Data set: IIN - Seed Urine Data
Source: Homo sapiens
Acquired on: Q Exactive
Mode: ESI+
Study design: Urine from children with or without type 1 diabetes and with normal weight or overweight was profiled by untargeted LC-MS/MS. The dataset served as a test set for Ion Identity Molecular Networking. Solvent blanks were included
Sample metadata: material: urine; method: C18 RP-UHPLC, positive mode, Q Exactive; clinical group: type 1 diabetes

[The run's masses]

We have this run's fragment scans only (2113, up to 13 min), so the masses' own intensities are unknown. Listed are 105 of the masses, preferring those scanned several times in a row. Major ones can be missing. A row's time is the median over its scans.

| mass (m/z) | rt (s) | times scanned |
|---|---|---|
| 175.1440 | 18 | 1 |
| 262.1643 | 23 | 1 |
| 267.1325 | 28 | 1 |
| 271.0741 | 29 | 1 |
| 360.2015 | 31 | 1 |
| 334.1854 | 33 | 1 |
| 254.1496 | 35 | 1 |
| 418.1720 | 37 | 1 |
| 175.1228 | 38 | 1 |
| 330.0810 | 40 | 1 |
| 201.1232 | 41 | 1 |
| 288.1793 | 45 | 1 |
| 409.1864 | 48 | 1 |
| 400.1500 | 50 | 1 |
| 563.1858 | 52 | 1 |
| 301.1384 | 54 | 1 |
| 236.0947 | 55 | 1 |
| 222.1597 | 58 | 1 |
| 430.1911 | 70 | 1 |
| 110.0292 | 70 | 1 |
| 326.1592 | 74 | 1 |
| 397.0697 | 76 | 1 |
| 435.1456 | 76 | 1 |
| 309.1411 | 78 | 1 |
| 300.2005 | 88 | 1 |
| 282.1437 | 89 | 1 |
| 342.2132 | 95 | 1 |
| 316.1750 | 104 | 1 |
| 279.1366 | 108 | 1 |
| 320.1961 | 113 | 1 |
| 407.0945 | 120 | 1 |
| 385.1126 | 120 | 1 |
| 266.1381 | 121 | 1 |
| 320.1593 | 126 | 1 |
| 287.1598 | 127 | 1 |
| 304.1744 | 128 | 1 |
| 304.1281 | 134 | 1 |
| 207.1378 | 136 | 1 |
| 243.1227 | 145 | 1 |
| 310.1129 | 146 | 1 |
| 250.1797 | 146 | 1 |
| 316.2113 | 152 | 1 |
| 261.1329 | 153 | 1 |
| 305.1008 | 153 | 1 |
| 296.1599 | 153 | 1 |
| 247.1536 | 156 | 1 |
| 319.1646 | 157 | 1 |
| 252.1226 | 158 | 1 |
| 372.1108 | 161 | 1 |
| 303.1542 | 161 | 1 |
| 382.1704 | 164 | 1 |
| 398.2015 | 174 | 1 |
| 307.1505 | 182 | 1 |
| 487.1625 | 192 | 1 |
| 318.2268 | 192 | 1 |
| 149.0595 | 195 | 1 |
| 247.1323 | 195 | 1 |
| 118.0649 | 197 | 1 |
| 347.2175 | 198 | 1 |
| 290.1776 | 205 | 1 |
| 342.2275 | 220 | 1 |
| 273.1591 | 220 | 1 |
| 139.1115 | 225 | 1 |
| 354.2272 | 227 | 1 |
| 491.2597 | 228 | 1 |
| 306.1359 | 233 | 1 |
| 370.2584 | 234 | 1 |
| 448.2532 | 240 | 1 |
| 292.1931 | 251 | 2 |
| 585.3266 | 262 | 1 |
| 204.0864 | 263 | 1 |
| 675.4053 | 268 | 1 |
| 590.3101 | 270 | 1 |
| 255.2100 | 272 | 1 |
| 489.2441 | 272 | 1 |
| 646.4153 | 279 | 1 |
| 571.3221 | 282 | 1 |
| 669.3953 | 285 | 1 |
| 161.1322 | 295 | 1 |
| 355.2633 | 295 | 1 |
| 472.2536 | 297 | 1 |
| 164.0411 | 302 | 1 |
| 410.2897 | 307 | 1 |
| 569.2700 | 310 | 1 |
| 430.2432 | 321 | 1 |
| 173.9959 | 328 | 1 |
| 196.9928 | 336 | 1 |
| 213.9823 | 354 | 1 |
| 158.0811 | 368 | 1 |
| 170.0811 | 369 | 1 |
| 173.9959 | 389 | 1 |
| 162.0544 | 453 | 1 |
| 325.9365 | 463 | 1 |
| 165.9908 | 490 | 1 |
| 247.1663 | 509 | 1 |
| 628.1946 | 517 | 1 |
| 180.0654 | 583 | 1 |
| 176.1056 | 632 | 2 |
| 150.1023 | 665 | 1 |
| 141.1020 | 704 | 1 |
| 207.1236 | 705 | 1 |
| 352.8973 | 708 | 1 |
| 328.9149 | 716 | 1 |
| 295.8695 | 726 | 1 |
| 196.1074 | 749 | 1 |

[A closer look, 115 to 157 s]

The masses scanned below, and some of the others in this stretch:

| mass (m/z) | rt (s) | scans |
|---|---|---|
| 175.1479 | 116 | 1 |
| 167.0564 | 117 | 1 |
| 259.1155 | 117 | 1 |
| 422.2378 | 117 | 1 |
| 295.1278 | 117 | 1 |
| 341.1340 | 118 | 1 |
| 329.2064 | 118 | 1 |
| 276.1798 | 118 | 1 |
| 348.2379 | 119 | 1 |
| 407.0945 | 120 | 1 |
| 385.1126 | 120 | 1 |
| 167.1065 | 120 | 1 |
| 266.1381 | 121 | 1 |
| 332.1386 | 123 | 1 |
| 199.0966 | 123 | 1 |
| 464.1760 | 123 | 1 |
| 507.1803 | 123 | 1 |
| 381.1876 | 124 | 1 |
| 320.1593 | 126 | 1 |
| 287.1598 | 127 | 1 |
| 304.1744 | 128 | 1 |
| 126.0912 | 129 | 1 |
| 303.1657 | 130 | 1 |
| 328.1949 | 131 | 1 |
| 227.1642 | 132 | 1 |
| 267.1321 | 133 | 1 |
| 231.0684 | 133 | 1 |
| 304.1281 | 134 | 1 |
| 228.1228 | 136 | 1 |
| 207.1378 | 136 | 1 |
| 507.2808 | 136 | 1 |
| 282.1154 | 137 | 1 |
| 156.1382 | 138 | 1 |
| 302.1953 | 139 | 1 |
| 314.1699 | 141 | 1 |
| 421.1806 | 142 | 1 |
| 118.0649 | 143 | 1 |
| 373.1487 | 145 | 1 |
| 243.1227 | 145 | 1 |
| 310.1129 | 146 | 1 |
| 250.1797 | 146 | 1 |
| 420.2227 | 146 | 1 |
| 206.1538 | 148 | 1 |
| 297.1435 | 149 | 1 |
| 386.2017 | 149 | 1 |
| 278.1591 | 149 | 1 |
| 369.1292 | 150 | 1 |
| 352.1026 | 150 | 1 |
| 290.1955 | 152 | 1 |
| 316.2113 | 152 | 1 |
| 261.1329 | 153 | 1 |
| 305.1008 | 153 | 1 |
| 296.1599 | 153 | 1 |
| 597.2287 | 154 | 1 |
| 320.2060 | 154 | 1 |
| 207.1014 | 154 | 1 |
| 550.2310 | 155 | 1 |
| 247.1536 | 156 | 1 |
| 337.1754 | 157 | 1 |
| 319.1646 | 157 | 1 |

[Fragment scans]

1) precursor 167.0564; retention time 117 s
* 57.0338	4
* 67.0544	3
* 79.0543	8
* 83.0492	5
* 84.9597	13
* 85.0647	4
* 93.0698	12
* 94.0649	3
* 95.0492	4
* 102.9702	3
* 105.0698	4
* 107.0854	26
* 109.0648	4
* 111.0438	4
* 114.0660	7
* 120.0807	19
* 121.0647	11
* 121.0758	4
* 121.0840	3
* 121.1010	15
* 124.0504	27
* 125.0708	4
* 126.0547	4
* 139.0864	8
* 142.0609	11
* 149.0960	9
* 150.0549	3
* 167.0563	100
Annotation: C6H7N4O2+; most likely C6H6N4O2 as [M+H]+. No structure assigned.

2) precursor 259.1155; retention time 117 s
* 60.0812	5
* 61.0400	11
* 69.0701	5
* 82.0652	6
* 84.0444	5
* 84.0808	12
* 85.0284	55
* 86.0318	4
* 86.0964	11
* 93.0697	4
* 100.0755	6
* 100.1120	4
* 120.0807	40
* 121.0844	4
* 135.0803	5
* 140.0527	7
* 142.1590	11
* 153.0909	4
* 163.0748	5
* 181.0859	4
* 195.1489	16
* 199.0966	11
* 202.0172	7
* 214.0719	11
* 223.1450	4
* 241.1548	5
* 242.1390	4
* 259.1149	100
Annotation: Fragments with one fitting formula: 135.0803 C9H11O+, 120.0807 C8H10N+, 100.1120 C6H14N+, 100.0755 C5H10NO+, 93.0697 C7H9+, 86.0964 C5H12N+, 84.0808 C5H10N+, 84.0444 C4H6NO+, 82.0652 C5H8N+, 69.0701 C5H9+, 60.0812 C3H10N+. Often a marker: 120.0807 (phenylalanine immonium), 86.0964 (leucine or isoleucine immonium), 84.0808 (lysine or pipecolate immonium); isomers are possible. Formula: undetermined. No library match.

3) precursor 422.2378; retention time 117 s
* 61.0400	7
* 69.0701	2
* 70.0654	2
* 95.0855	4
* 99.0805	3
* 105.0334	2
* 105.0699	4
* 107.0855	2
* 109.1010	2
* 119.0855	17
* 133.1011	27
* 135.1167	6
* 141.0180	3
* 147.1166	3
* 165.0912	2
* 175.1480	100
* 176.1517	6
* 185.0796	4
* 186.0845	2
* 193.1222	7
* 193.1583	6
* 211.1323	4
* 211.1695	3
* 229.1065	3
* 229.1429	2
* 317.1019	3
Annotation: C19H36NO9+; most likely C19H32O9 as [M+NH4]+. No structure assigned. Confidence 0.80.
Peak assignments:
- m/z 211.1323 C12H19O3+
- m/z 193.1583 C13H21O+
- m/z 193.1222 C12H17O2+
- m/z 175.1480 C13H19+
- m/z 135.1167 C10H15+
- m/z 133.1011 C10H13+
- m/z 119.0855 C9H11+

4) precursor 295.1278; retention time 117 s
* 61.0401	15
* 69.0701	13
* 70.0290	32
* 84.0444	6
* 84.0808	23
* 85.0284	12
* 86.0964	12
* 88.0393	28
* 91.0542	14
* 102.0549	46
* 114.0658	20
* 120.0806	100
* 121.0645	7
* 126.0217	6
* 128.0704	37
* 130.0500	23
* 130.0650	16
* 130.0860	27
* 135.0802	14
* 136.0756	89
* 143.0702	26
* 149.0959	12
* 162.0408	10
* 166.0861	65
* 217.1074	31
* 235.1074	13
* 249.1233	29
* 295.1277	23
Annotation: C14H19N2O5+; most likely C14H18N2O5 as [M+H]+. No structure assigned. Confidence 0.81.
Peak assignments:
- m/z 295.1277 precursor
- m/z 249.1233 C13H17N2O3+ loss of CH2O2
- m/z 235.1074 C12H15N2O3+ loss of C2H4O2
- m/z 217.1074 C10H17O5+ loss of C4H2N2
- m/z 166.0861 C9H12NO2+ loss of C5H7NO3
- m/z 149.0959 C10H13O+ loss of C4H6N2O4
- m/z 143.0702 C7H11O3+ loss of C7H8N2O2
- m/z 136.0756 C8H10NO+ loss of C6H9NO4
- m/z 135.0802 C9H11O+ loss of C5H8N2O4
- m/z 130.0860 C6H12NO2+ loss of C8H7NO3
- m/z 130.0650 C9H8N+ loss of C5H11NO5
- m/z 130.0500 C5H8NO3+ loss of C9H11NO2
- m/z 128.0704 C6H10NO2+ loss of C8H9NO3
- m/z 121.0645 C8H9O+ loss of C6H10N2O4
- m/z 120.0806 C8H10N+ loss of C6H9NO5
- m/z 102.0549 C4H8NO2+ loss of C10H11NO3
- m/z 91.0542 C7H7+
- m/z 88.0393 C3H6NO2+
- m/z 86.0964 C5H12N+
- m/z 85.0284 C4H5O2+
- m/z 84.0808 C5H10N+
- m/z 84.0444 C4H6NO+
- m/z 70.0290 C3H4NO+
- m/z 69.0701 C5H9+

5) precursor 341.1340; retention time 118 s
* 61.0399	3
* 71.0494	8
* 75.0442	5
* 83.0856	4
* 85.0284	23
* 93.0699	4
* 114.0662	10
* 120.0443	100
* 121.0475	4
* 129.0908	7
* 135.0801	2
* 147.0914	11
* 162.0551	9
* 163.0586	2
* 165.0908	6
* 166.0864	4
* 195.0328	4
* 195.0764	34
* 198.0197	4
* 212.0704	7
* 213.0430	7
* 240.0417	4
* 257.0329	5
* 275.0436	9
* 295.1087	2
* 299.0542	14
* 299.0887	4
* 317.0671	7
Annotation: Best ion formula, uncertain: C15H21N2O7+. Confidence 0.61.
Possible structures for C15H20N2O7 [M+H]+ (probability):
- CC1OC(Nc2ccccc2C(=O)NCC(=O)O)C(O)C(O)C1O (in silico), p=0.15
- not listed, p=0.85
Peak assignments:
- m/z 212.0704 C13H10NO2+
- m/z 195.0764 C9H11N2O3+ loss of C6H10O4
- m/z 166.0864 C9H12NO2+ loss of C6H9NO5
- m/z 165.0908 C10H13O2+ loss of C5H8N2O5
- m/z 162.0551 C9H8NO2+ loss of C6H13NO5
- m/z 147.0914 C9H11N2+ loss of C6H10O7
- m/z 129.0908 C7H13O2+
- m/z 120.0443 C7H6NO+
- m/z 85.0284 C4H5O2+
- m/z 75.0442 C3H7O2+
- m/z 71.0494 C4H7O+

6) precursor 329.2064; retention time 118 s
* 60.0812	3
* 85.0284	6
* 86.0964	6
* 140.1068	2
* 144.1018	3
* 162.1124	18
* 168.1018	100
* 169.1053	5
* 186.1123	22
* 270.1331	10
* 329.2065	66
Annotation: C16H29N2O5+; most likely C16H28N2O5 as [M+H]+. No structure assigned. Confidence 0.82.
Possible structures for C16H28N2O5 [M+H]+ (probability):
- C[N+](C)(C)CC(CC(=O)[O-])OC(=O)CCC(=O)N1CCCCC1 (in silico), p=0.18
- not listed, p=0.82
Peak assignments:
- m/z 329.2065 precursor
- m/z 270.1331 C13H20NO5+ loss of C3H9N
- m/z 186.1123 C9H16NO3+ loss of C7H13NO2
- m/z 168.1018 C9H14NO2+ loss of C7H15NO3
- m/z 162.1124 C7H16NO3+ loss of C9H13NO2
- m/z 86.0964 C5H12N+
- m/z 85.0284 C4H5O2+

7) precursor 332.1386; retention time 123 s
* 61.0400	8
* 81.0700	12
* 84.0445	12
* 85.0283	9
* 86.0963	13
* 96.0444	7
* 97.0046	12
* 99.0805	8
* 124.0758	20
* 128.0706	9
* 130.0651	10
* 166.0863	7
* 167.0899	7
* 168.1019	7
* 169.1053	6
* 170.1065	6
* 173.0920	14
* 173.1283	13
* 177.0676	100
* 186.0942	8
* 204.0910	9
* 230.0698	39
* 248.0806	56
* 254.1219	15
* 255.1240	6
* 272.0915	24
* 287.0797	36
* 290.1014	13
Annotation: Fragments with one fitting formula: 173.1283 C8H17N2O2+, 173.0920 C7H13N2O3+, 130.0651 C9H8N+, 128.0706 C6H10NO2+, 124.0758 C7H10NO+, 99.0805 C6H11O+, 96.0444 C5H6NO+, 86.0963 C5H12N+, 85.0283 C4H5O2+, 84.0445 C4H6NO+, 81.0700 C6H9+. Formula: undetermined. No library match.

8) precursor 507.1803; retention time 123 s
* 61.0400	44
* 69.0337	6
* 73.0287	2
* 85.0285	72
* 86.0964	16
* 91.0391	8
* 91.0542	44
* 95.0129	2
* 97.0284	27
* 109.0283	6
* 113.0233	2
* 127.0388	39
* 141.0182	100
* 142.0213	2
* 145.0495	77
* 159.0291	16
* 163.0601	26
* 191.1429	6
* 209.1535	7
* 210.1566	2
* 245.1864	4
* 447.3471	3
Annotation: Fragments with one fitting formula: 163.0601 C6H11O5+, 145.0495 C6H9O4+, 141.0182 C6H5O4+, 127.0388 C6H7O3+, 109.0283 C6H5O2+, 97.0284 C5H5O2+, 91.0542 C7H7+, 91.0391 C3H7O3+, 86.0964 C5H12N+, 85.0285 C4H5O2+, 69.0337 C4H5O+. Often a marker: 163.0601 (hexose oxonium), 91.0542 (benzyl or tropylium), 86.0964 (leucine or isoleucine immonium); isomers are possible. Tentative formulas, best first: C20H31N2O13+, score 0.44. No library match. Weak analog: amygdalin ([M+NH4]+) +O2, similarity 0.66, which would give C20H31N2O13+.

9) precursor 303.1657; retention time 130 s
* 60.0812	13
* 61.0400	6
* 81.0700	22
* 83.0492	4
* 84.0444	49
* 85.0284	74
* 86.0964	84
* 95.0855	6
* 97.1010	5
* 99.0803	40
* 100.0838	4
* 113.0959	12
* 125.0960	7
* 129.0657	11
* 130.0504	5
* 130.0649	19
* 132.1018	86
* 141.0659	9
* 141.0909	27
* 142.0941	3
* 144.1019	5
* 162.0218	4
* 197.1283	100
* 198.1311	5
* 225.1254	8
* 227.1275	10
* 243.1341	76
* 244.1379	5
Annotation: Fragments with one fitting formula: 144.1019 C7H14NO2+, 141.0659 C6H9N2O2+, 132.1018 C6H14NO2+, 130.0504 C5H8NO3+, 129.0657 C5H9N2O2+, 113.0959 C7H13O+, 99.0803 C6H11O+, 95.0855 C7H11+, 86.0964 C5H12N+, 85.0284 C4H5O2+, 84.0444 C4H6NO+, 81.0700 C6H9+, 60.0812 C3H10N+. Often a marker: 86.0964 (leucine or isoleucine immonium), 85.0284 (the acylcarnitine marker), 84.0444 (glutamate or glutamine fragment); isomers are possible. Tentative formulas, best first: C12H23N4O5+, score 0.38. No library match.

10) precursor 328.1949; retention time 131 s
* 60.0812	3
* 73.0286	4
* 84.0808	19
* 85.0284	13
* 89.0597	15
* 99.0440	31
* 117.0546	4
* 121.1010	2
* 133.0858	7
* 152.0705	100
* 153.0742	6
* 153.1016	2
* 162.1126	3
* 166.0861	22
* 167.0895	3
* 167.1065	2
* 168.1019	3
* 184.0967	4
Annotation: Best ion formula, uncertain: C13H30NO8+. Confidence 0.68.
Peak assignments:
- m/z 166.0861 C9H12NO2+
- m/z 152.0705 C8H10NO2+
- m/z 133.0858 C6H13O3+ loss of C7H17NO5
- m/z 99.0440 C5H7O2+
- m/z 89.0597 C4H9O2+
- m/z 85.0284 C4H5O2+

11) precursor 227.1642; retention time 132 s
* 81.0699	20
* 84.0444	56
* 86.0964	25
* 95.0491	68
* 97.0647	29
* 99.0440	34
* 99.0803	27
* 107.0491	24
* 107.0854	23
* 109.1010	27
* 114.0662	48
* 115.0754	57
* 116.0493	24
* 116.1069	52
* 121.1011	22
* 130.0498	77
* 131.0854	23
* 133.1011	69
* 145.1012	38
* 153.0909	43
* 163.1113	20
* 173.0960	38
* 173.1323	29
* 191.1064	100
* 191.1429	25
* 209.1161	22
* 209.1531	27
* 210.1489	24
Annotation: Neutral losses: H2O to 209.1531, 2 H2O to 191.1429, 3 H2O to 173.1323. Fragments with one fitting formula: 121.1011 C9H13+, 115.0754 C6H11O2+, 109.1010 C8H13+, 107.0854 C8H11+, 99.0803 C6H11O+, 99.0440 C5H7O2+, 97.0647 C6H9O+, 95.0491 C6H7O+, 81.0699 C6H9+. Formula: undetermined. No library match.

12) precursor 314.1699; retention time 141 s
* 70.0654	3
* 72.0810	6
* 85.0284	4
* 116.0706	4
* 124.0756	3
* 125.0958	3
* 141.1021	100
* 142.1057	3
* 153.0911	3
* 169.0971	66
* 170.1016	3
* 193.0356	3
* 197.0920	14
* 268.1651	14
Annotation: C14H24N3O5+; most likely C14H23N3O5 as [M+H]+. No structure assigned. Confidence 0.74.
Peak assignments:
- m/z 268.1651 C13H22N3O3+ loss of CH2O2
- m/z 197.0920 C9H13N2O3+ loss of C5H11NO2
- m/z 169.0971 C8H13N2O2+ loss of C6H11NO3
- m/z 141.1021 C7H13N2O+ loss of C7H11NO4
- m/z 116.0706 C5H10NO2+ loss of C9H14N2O3
- m/z 85.0284 C4H5O2+
- m/z 72.0810 C4H10N+

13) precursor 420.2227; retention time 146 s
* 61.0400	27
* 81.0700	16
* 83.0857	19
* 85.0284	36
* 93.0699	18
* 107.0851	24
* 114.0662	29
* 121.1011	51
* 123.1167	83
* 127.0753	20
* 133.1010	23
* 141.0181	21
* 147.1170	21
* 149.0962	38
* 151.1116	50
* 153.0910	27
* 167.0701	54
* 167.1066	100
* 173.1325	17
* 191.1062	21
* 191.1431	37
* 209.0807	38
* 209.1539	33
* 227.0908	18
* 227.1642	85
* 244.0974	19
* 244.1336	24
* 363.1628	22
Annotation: C19H34NO9+; most likely C19H30O9 as [M+NH4]+. No structure assigned. Confidence 0.94.
Peak assignments:
- m/z 227.1642 C13H23O3+ loss of C6H11NO6
- m/z 227.0908 C11H15O5+ loss of C8H19NO4
- m/z 209.1539 C13H21O2+
- m/z 209.0807 C11H13O4+
- m/z 191.1431 C13H19O+
- m/z 191.1062 C12H15O2+
- m/z 173.1325 C13H17+
- m/z 167.1066 C10H15O2+
- m/z 167.0701 C9H11O3+
- m/z 153.0910 C9H13O2+
- m/z 151.1116 C10H15O+
- m/z 149.0962 C10H13O+
- m/z 147.1170 C11H15+
- m/z 141.0181 C6H5O4+
- m/z 133.1010 C10H13+
- m/z 127.0753 C7H11O2+
- m/z 123.1167 C9H15+
- m/z 121.1011 C9H13+
- m/z 107.0851 C8H11+
- m/z 93.0699 C7H9+
- m/z 85.0284 C4H5O2+
- m/z 83.0857 C6H11+
- m/z 81.0700 C6H9+

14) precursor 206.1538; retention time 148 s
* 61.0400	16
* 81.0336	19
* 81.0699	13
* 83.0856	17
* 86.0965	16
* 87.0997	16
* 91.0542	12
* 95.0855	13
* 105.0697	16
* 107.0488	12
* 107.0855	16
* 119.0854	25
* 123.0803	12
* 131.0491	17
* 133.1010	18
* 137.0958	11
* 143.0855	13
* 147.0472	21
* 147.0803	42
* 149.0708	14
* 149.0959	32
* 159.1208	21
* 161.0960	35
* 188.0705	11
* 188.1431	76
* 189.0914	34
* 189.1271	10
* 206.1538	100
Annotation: Ion formula C13H20NO+; adduct and structure open. Confidence 0.97.
Peak assignments:
- m/z 206.1538 precursor
- m/z 189.1271 C13H17O+ loss of NH3
- m/z 188.1431 C13H18N+ loss of H2O
- m/z 161.0960 C11H13O+ loss of C2H7N
- m/z 149.0959 C10H13O+ loss of C3H7N
- m/z 147.0803 C10H11O+ loss of C3H9N
- m/z 143.0855 C11H11+
- m/z 137.0958 C9H13O+ loss of C4H7N
- m/z 133.1010 C10H13+ loss of C3H7NO
- m/z 123.0803 C8H11O+ loss of C5H9N
- m/z 119.0854 C9H11+ loss of C4H9NO
- m/z 107.0855 C8H11+ loss of C5H9NO
- m/z 107.0488 C7H7O+ loss of C6H13N
- m/z 105.0697 C8H9+ loss of C5H11NO
- m/z 95.0855 C7H11+ loss of C6H9NO
- m/z 91.0542 C7H7+ loss of C6H13NO
- m/z 86.0965 C5H12N+ loss of C8H8O
- m/z 83.0856 C6H11+ loss of C7H9NO
- m/z 81.0699 C6H9+ loss of C7H11NO
- m/z 81.0336 C5H5O+ loss of C8H15N

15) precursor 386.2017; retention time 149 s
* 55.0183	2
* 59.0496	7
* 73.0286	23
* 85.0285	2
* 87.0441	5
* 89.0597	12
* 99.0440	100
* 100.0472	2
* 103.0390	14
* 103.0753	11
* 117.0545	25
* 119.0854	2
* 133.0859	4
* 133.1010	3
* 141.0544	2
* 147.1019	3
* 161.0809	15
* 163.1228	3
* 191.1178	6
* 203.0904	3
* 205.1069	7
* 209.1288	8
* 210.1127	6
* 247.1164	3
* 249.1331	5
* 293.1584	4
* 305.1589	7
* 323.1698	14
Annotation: C15H32NO10+; most likely C15H28O10 as [M+NH4]+. No structure assigned. Confidence 0.93.
Peak assignments:
- m/z 323.1698 C14H27O8+ loss of CH5NO2
- m/z 305.1589 C14H25O7+
- m/z 249.1331 C11H21O6+ loss of C4H11NO4
- m/z 210.1127 C11H16NO3+
- m/z 205.1069 C9H17O5+ loss of C6H15NO5
- m/z 161.0809 C7H13O4+
- m/z 117.0545 C5H9O3+
- m/z 103.0753 C5H11O2+
- m/z 103.0390 C4H7O3+
- m/z 99.0440 C5H7O2+
- m/z 89.0597 C4H9O2+
- m/z 87.0441 C4H7O2+
- m/z 73.0286 C3H5O2+
- m/z 59.0496 C3H7O+

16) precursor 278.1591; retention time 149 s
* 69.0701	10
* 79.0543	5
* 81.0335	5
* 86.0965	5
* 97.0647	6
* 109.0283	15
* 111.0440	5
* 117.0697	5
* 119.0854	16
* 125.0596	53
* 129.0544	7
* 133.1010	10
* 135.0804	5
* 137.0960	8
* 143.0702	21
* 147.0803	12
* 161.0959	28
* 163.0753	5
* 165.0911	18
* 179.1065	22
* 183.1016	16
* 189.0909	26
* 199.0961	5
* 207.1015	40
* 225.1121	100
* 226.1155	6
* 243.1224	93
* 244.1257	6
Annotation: C12H24NO6+; most likely C12H20O6 as [M+NH4]+. No structure assigned. Confidence 0.99.
Peak assignments:
- m/z 243.1224 C12H19O5+ loss of H2O + NH3
- m/z 225.1121 C12H17O4+ loss of 2 H2O + NH3
- m/z 207.1015 C12H15O3+
- m/z 199.0961 C10H15O4+
- m/z 189.0909 C12H13O2+
- m/z 183.1016 C10H15O3+
- m/z 179.1065 C11H15O2+
- m/z 165.0911 C10H13O2+
- m/z 163.0753 C10H11O2+
- m/z 161.0959 C11H13O+
- m/z 147.0803 C10H11O+
- m/z 143.0702 C7H11O3+ loss of C5H13NO3
- m/z 137.0960 C9H13O+
- m/z 135.0804 C9H11O+
- m/z 133.1010 C10H13+
- m/z 129.0544 C6H9O3+ loss of C6H15NO3
- m/z 125.0596 C7H9O2+
- m/z 119.0854 C9H11+
- m/z 117.0697 C9H9+
- m/z 111.0440 C6H7O2+
- m/z 109.0283 C6H5O2+
- m/z 97.0647 C6H9O+ loss of C6H15NO5
- m/z 81.0335 C5H5O+
- m/z 79.0543 C6H7+
- m/z 69.0701 C5H9+

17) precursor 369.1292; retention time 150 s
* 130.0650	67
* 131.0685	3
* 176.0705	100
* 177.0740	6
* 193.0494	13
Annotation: C16H21N2O8+; most likely C16H17NO8 as [M+NH4]+. No structure assigned. Confidence 0.99.
Possible structures for C16H17NO8 [M+NH4]+ (probability):
- O=C(O)Cc1cn(C2OC(C(=O)O)C(O)C(O)C2O)c2ccccc12 (in silico), p=0.13
- Indolylacetylglucuronide, O=C(Cc1c[nH]c2ccccc12)OC1OC(C(=O)O)C(O)C(O)C1O, p=0.05
- not listed, p=0.82
Peak assignments:
- m/z 193.0494 C10H9O4+ loss of C6H12N2O4
- m/z 176.0705 C10H10NO2+ loss of C6H11NO6
- m/z 130.0650 C9H8N+

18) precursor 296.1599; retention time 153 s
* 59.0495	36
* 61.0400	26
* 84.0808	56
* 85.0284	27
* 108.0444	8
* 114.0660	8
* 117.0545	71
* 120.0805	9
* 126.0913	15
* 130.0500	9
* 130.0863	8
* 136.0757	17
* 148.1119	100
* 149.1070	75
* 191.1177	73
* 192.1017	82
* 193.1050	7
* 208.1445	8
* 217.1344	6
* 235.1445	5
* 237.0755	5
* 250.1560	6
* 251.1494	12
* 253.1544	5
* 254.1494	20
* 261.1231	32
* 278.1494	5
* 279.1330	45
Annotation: Ion formula C14H22N3O4+; adduct and structure open. Confidence 0.94.
Peak assignments:
- m/z 279.1330 C14H19N2O4+ loss of NH3
- m/z 278.1494 C14H20N3O3+ loss of H2O
- m/z 261.1231 C14H17N2O3+ loss of H2O + NH3
- m/z 254.1494 C12H20N3O3+ loss of C2H2O
- m/z 253.1544 C13H21N2O3+ loss of HNCO
- m/z 235.1445 C13H19N2O2+ loss of CH3NO2
- m/z 217.1344 C13H17N2O+ loss of CH5NO3
- m/z 208.1445 C11H18N3O+ loss of C3H4O3
- m/z 192.1017 C11H14NO2+ loss of C3H8N2O2
- m/z 191.1177 C11H15N2O+ loss of C3H7NO3
- m/z 149.1070 C9H13N2+ loss of C5H9NO4
- m/z 148.1119 C10H14N+ loss of C4H8N2O4
- m/z 136.0757 C8H10NO+ loss of C6H12N2O3
- m/z 130.0863 C6H12NO2+ loss of C8H10N2O2
- m/z 130.0500 C5H8NO3+ loss of C9H14N2O
- m/z 126.0913 C7H12NO+ loss of C7H10N2O3
- m/z 120.0805 C8H10N+ loss of C6H12N2O4
- m/z 117.0545 C5H9O3+ loss of C9H13N3O
- m/z 114.0660 C4H8N3O+ loss of C10H14O3
- m/z 108.0444 C6H6NO+ loss of C8H16N2O3
- m/z 85.0284 C4H5O2+
- m/z 84.0808 C5H10N+
- m/z 59.0495 C3H7O+

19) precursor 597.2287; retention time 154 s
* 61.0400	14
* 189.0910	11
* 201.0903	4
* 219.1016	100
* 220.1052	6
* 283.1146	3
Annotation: Tentative formulas, best first: C27H37N2O13+, score 0.51. Under C27H37N2O13+: assigned ions: 219.1016 C13H15O3+, 189.0910 C12H13O2+. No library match.

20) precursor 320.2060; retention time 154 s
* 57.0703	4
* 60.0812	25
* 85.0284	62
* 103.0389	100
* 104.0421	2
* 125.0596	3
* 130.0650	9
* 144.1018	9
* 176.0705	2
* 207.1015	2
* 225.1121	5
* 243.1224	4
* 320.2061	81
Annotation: Lipid: CAR 8:0;O2 (C15H29NO6, [M+H]+).
Peak assignments:
- m/z 320.2061 precursor
- m/z 243.1224 C12H19O5+
- m/z 225.1121 C12H17O4+
- m/z 144.1018 C7H14NO2+ loss of C8H16O4
- m/z 130.0650 C9H8N+
- m/z 103.0389 C4H7O3+
- m/z 85.0284 C4H5O2+
- m/z 60.0812 C3H10N+

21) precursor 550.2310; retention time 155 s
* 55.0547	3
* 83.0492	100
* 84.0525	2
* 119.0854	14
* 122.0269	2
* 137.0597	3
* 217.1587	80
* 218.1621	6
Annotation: Fragments with one fitting formula: 119.0854 C9H11+, 83.0492 C5H7O+. Tentative formulas, best first: C31H33N3NaO5+, score 0.14. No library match.

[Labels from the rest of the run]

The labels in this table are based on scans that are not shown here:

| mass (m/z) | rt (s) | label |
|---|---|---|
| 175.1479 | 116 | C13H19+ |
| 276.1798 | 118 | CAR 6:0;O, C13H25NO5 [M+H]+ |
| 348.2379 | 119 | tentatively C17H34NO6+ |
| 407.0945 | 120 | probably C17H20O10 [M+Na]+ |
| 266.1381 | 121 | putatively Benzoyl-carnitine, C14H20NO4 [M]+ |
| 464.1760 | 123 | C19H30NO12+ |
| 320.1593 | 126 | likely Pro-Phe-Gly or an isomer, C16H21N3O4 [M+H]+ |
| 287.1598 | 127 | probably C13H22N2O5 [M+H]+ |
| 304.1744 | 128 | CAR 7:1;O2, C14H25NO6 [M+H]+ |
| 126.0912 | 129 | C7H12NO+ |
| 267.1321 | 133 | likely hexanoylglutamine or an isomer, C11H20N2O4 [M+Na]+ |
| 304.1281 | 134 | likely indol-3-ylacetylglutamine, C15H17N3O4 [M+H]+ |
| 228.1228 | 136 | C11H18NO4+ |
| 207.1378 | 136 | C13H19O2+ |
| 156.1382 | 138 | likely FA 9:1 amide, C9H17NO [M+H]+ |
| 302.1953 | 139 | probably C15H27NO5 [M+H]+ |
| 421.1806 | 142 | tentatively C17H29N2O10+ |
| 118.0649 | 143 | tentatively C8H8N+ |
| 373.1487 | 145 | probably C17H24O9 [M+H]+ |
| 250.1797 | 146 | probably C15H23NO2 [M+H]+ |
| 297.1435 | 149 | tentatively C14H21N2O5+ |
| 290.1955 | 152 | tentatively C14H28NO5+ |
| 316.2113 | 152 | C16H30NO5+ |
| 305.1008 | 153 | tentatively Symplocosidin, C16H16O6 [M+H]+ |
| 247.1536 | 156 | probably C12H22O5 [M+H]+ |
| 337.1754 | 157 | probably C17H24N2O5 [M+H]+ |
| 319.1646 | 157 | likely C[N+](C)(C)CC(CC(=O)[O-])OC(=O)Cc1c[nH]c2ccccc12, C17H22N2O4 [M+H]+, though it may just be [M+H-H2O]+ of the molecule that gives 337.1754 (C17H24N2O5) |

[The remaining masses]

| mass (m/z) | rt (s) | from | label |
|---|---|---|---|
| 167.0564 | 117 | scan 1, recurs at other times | probably C6H6N4O2 [M+H]+ (perhaps background, or a peak's tail) |
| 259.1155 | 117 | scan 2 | no label |
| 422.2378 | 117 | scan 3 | probably C19H32O9 [M+NH4]+ |
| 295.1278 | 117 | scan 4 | probably C14H18N2O5 [M+H]+ |
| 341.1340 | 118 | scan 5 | tentatively C15H21N2O7+ |
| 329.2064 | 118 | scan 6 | probably C16H28N2O5 [M+H]+ |
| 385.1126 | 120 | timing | probably [M+H]+ of the molecule that gives 407.0945 (C17H20O10) |
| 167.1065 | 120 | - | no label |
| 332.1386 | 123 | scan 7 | no label |
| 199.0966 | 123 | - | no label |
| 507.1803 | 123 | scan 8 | no label |
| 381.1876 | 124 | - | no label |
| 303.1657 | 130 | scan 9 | no label |
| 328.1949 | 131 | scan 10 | tentatively C13H30NO8+ |
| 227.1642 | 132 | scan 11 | no label |
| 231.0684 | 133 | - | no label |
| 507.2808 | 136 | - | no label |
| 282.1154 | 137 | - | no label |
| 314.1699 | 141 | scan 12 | probably C14H23N3O5 [M+H]+ |
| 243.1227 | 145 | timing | probably [M+H-H2O]+ of the molecule that gives 278.1591 (C12H20O6) |
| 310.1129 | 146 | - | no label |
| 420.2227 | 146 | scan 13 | probably C19H30O9 [M+NH4]+ |
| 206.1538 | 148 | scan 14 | C13H20NO+ |
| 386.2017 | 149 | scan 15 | probably C15H28O10 [M+NH4]+ |
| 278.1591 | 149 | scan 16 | probably C12H20O6 [M+NH4]+ |
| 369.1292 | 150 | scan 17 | probably C16H17NO8 [M+NH4]+ |
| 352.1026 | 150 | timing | probably [M+H]+ of the molecule that gives 369.1292 (C16H17NO8) |
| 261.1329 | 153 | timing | probably [M+H]+ of the molecule that gives 278.1591 (C12H20O6) |
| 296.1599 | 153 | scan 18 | C14H22N3O4+ |
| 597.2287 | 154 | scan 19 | no label |
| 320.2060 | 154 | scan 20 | CAR 8:0;O2, C15H29NO6 [M+H]+ |
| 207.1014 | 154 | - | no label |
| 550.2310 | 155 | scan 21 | no label |

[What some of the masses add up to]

- At 120 s, 2 masses probably come from one molecule, C17H20O10: 407.0945 [M+Na]+ and 385.1126 [M+H]+.
- At 149 s, 3 masses probably come from one molecule, C12H20O6: 278.1591 [M+NH4]+, 261.1329 [M+H]+ and 243.1227 [M+H-H2O]+.
- At 150 s, 2 masses probably come from one molecule, C16H17NO8: 369.1292 [M+NH4]+ and 352.1026 [M+H]+.